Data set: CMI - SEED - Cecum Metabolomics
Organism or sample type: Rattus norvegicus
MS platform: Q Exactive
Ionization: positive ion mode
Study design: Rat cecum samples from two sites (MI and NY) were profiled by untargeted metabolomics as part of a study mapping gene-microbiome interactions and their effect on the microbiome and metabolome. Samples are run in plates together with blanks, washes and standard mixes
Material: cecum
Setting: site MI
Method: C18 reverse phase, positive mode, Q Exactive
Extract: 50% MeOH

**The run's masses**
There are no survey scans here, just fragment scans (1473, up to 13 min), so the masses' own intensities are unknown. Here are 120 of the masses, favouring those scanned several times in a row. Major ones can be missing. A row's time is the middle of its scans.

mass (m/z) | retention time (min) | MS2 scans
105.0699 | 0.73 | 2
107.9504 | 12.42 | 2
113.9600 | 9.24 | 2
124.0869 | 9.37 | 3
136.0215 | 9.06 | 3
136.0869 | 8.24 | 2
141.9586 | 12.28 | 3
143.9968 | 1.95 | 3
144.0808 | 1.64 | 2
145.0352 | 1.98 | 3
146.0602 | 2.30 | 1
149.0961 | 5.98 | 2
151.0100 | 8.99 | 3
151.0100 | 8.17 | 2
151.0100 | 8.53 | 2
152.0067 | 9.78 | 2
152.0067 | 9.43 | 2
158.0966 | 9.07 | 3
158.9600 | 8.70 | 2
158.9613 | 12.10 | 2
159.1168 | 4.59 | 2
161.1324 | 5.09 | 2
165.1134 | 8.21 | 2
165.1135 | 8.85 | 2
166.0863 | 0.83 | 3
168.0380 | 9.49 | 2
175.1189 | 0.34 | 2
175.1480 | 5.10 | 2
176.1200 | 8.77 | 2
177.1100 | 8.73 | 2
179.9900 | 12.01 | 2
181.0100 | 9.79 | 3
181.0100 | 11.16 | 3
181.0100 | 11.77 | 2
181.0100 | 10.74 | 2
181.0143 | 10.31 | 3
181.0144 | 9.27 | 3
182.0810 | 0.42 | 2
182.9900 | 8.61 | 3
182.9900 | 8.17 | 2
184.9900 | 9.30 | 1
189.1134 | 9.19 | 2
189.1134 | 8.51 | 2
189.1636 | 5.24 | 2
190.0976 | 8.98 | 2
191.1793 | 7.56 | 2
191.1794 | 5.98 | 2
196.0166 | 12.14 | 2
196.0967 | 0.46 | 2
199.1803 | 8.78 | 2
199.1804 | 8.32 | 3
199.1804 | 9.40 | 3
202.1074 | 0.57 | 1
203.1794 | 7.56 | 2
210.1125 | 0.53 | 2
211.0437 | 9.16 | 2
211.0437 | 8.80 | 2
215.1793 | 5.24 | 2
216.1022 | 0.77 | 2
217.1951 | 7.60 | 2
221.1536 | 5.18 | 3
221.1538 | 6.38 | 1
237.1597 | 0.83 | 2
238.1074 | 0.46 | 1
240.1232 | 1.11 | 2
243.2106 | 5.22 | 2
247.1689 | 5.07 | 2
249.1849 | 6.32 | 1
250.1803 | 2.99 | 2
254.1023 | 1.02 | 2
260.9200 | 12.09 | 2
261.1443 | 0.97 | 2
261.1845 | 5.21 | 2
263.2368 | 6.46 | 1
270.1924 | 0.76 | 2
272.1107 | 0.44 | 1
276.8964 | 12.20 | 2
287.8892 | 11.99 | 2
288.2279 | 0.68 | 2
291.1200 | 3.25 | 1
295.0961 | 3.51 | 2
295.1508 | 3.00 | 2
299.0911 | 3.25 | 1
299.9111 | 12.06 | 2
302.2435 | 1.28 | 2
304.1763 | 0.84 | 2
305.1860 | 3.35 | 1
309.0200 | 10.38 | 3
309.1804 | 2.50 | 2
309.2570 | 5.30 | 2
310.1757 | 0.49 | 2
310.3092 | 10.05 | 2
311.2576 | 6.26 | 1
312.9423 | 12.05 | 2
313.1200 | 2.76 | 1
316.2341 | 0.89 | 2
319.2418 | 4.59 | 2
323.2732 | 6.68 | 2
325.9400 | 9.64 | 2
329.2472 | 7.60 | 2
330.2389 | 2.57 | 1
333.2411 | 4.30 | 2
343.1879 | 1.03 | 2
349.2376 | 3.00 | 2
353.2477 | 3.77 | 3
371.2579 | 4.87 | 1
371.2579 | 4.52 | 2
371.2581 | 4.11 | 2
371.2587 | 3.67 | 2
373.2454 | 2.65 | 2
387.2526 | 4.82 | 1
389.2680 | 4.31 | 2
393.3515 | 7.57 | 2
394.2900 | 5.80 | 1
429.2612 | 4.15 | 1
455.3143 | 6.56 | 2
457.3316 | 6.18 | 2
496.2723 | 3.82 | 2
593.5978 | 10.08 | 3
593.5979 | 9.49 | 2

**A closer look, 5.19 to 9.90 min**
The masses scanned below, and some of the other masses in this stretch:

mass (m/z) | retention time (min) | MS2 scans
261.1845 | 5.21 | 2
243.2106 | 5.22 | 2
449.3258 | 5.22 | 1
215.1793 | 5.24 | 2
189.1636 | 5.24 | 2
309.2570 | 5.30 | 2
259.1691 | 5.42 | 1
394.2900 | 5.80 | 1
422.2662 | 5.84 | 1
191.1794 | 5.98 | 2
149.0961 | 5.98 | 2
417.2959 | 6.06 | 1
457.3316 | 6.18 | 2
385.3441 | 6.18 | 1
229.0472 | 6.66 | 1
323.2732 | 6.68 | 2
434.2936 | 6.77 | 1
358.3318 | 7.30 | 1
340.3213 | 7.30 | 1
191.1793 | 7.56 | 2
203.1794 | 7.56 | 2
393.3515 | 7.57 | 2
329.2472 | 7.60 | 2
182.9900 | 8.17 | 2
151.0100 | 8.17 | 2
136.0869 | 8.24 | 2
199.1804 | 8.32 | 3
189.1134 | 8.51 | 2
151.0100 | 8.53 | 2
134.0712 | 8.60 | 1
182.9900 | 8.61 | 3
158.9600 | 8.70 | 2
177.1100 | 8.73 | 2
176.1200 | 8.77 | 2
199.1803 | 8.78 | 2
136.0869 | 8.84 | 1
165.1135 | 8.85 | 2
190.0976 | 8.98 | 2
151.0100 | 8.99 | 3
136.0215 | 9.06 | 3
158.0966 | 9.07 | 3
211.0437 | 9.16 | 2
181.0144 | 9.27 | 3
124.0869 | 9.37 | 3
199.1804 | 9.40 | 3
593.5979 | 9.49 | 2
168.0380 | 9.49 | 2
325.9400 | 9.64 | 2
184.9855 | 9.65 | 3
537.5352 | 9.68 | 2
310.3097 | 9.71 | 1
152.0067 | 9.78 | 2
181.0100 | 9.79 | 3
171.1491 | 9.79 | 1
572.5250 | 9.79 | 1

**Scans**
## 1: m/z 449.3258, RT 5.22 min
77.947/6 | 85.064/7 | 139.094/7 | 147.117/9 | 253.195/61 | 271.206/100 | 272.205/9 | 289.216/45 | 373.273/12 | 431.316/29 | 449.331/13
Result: Composition C27H45O5+; not identified further. (p = 0.99)

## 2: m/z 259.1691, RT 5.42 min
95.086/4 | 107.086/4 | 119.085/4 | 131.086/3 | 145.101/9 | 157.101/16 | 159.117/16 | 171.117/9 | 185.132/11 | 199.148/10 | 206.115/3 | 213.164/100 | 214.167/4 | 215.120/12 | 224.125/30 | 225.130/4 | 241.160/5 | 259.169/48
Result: Composition C17H23O2+; not identified further. (p = 1.00).
Ranked candidates for C17H22O2 [M+H]+:
- C=C1CCC2C(OC(=O)C23CC3C)C2C(=C)CCC12, p=10%
- not listed, p=90%

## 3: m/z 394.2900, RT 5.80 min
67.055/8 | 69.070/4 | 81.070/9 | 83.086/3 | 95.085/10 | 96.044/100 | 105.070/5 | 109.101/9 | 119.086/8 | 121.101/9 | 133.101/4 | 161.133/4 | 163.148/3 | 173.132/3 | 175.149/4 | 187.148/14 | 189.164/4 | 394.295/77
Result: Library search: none. No confident formula. Fragments with one fitting formula: 121.101 C9H13+, 109.101 C8H13+, 96.044 C5H6NO+, 95.085 C7H11+, 81.070 C6H9+.

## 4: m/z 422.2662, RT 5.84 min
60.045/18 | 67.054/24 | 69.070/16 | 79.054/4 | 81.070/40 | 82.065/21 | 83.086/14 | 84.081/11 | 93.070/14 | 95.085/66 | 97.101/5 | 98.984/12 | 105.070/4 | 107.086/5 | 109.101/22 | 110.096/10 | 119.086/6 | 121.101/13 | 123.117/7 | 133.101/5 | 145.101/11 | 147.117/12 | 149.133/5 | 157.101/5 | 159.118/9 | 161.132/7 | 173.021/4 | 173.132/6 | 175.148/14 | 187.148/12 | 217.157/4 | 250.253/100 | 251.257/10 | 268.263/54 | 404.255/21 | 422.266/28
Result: Tentative composition C20H41NO6P+. (p = 0.69)

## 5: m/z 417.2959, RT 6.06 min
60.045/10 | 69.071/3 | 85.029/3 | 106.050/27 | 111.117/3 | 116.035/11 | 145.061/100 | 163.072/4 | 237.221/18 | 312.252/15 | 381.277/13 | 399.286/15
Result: Likely formula C21H40N2O6 ([M+H]+, ion C21H41N2O6+). (p = 0.97).
Ranked candidates for C21H40N2O6 [M+H]+:
- CCCCCCCCCCCCCC(O)CC(=O)NCC(=O)NC(CO)C(=O)O (in silico), p=15%
- CC(C)CCCCCCCCCCC(O)CC(=O)NCC(=O)NC(CO)C(=O)O (in silico), p=6%
- not listed, p=79%

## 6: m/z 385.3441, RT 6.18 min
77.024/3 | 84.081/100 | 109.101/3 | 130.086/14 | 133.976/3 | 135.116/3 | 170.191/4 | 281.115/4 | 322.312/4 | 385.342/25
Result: Likely formula C22H44N2O3 ([M+H]+, ion C22H45N2O3+). (p = 0.97).
Ranked candidates for C22H44N2O3 [M+H]+:
- 2-amino-6-(hexadecanoylamino)hexanoic acid, CCCCCCCCCCCCCCCC(=O)NCCCCC(N)C(=O)O, p=18%
- Lys-C16:0, CCCCCCCCCCCCCCCC(=O)NC(CCCCN)C(=O)O, p=12%
- not listed, p=70%

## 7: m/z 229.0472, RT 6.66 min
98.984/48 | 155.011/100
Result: Composition C6H14O7P+; not identified further. (p = 0.97)

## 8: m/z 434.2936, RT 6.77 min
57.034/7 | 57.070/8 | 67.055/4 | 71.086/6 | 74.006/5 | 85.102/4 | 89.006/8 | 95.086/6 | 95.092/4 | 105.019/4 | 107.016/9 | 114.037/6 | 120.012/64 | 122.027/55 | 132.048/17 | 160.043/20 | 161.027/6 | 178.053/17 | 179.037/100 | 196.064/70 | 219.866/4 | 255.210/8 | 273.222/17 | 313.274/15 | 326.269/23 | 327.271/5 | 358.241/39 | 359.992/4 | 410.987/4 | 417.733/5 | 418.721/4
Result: Likely formula C22H43NO5S ([M+H]+, ion C22H44NO5S+). (p = 0.97). Likely class: Carboxylic acids and derivatives.
Ranked candidates for C22H43NO5S [M+H]+:
- CCCCCCCCCCCCCCCC(=O)NC(CSCC(O)CO)C(=O)O, p=50%
- CCCCCCCCCCCCCCCC(=O)NC(CSC(CO)CO)C(=O)O, p=9%
- not listed, p=41%

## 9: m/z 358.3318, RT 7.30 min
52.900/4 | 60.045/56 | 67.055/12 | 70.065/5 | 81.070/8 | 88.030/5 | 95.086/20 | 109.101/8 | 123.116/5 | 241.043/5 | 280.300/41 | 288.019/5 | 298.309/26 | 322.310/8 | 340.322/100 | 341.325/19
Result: [M+H]+ of Cer 21:0;O2, C21H43NO3. (p = 0.98)

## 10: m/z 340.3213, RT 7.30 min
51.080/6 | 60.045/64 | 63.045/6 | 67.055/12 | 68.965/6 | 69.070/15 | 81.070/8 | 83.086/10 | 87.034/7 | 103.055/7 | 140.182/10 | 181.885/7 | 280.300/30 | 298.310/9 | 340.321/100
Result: Comes out with scan 9, and together they fit one molecule, C21H43NO3, as [M+H]+ there and [M+H-H2O]+ here. The ion is then C21H42NO2+.

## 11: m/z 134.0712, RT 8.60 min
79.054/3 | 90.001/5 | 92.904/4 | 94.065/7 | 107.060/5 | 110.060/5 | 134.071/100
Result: Likely formula C7H7N3 ([M+H]+, ion C7H8N3+). (p = 0.97).
Ranked candidates for C7H7N3 [M+H]+:
- 2-Aminobenzimidazole, N=c1[nH]c2ccccc2[nH]1, p=34%
- not listed, p=66%

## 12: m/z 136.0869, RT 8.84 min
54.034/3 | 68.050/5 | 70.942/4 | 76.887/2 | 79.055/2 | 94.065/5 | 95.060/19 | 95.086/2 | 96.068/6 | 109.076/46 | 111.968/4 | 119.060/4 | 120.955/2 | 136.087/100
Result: Composition C7H10N3+; not identified further. A better scan would help confirm this. (p = 0.98)

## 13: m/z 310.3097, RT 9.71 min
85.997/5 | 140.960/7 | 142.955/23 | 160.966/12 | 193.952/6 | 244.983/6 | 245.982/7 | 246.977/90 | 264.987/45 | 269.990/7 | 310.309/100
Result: Composition C20H40NO+; not identified further. May be an in-source fragment. Some main peaks are unassigned, so the spectrum may be mixed.

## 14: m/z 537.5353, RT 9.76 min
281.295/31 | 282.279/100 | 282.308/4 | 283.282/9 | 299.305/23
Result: Tentatively N-[2-(hexadecanoylamino)ethyl]hexadecanamide, CCCCCCCCCCCCCCCC(=O)NCCNC(=O)CCCCCCCCCCCCCCC or a related isomer (C34H68N2O2, [M+H]+). (p = 0.68)

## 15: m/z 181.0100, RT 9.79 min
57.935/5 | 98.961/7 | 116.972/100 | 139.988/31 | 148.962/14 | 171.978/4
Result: Reads as inorganic or metal-containing ion. (p = 0.80)

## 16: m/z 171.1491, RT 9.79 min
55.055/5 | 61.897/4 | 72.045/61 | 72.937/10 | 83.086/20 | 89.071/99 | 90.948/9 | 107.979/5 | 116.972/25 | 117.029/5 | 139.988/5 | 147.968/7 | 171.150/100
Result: Tentatively 3-Cyclohexyl-1,1-dimethylurea, CN(C)C(=O)NC1CCCCC1 (C9H18N2O, [M+H]+). (p = 0.58).
Ranked candidates for C9H18N2O [M+H]+:
- 3-Cyclohexyl-1,1-dimethylurea, CN(C)C(=O)NC1CCCCC1, p=58%
- not listed, p=42%

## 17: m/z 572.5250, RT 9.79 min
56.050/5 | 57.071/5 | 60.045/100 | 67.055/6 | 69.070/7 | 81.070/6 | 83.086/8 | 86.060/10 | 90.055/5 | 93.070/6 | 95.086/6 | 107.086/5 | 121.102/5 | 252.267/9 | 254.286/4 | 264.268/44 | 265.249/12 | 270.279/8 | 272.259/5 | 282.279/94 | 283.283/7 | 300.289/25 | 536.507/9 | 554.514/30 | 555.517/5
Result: Composition C34H70NO5+; not identified further. (p = 1.00) Likely class: Sphingolipids.

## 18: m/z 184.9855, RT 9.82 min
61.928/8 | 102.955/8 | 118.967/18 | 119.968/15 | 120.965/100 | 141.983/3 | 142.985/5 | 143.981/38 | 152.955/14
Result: Reads as inorganic or metal-containing ion. (p = 0.80)

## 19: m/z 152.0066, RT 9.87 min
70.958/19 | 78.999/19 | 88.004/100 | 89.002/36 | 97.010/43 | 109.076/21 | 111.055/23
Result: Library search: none. No confident formula.

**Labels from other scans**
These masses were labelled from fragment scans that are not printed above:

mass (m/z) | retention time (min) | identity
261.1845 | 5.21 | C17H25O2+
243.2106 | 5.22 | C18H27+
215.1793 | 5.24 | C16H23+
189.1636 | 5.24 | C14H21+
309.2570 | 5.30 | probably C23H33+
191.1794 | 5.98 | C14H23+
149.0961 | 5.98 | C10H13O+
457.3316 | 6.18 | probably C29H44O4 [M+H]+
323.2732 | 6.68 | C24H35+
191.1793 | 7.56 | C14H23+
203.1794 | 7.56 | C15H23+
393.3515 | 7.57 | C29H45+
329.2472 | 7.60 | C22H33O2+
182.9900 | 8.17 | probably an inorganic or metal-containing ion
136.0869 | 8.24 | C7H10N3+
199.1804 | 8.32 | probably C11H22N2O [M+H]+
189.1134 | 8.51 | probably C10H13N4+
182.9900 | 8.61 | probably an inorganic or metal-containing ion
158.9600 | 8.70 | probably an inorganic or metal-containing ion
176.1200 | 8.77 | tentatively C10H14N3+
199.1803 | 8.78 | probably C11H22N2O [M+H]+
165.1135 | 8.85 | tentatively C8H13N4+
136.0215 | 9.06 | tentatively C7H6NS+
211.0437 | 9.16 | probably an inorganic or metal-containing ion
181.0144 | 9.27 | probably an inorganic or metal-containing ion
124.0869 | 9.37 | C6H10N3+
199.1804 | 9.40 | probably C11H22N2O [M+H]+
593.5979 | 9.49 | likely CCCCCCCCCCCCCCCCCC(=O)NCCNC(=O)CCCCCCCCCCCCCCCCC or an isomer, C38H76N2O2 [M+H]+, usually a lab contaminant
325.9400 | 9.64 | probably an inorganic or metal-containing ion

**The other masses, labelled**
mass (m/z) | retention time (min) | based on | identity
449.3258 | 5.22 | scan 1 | C27H45O5+
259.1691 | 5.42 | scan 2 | C17H23O2+
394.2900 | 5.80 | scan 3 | unknown
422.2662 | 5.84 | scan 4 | tentatively C20H41NO6P+
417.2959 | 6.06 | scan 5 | probably C21H40N2O6 [M+H]+
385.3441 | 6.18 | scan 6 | probably C22H44N2O3 [M+H]+
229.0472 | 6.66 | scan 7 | C6H14O7P+
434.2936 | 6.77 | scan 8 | probably C22H43NO5S [M+H]+
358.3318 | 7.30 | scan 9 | Cer 21:0;O2, C21H43NO3 [M+H]+
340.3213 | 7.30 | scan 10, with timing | probably [M+H-H2O]+ of the molecule that gives 358.3318 (Cer 21:0;O2)
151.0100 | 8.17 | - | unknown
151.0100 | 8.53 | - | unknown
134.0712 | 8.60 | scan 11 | probably C7H7N3 [M+H]+
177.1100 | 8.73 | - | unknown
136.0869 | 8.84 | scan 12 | probably C7H10N3+
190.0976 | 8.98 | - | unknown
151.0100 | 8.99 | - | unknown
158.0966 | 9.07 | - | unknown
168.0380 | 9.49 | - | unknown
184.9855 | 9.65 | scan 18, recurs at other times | probably an inorganic or metal-containing ion (perhaps background, or a peak's tail)
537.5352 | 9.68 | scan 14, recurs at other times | tentatively N-[2-(hexadecanoylamino)ethyl]hexadecanamide or an isomer, C34H68N2O2 [M+H]+, usually a lab contaminant (perhaps background, or a peak's tail)
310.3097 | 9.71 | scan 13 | probably C20H40NO+ (the spectrum may be mixed)
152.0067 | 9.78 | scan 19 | unknown
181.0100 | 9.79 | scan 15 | probably an inorganic or metal-containing ion
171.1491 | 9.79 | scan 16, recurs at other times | tentatively 3-Cyclohexyl-1,1-dimethylurea, C9H18N2O [M+H]+ (perhaps background, or a peak's tail)
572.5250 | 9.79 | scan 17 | C34H70NO5+

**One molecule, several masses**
- At 7.30 min, 2 masses probably come from one molecule, Cer 21:0;O2 (C21H43NO3): 358.3318 [M+H]+ and 340.3213 [M+H-H2O]+.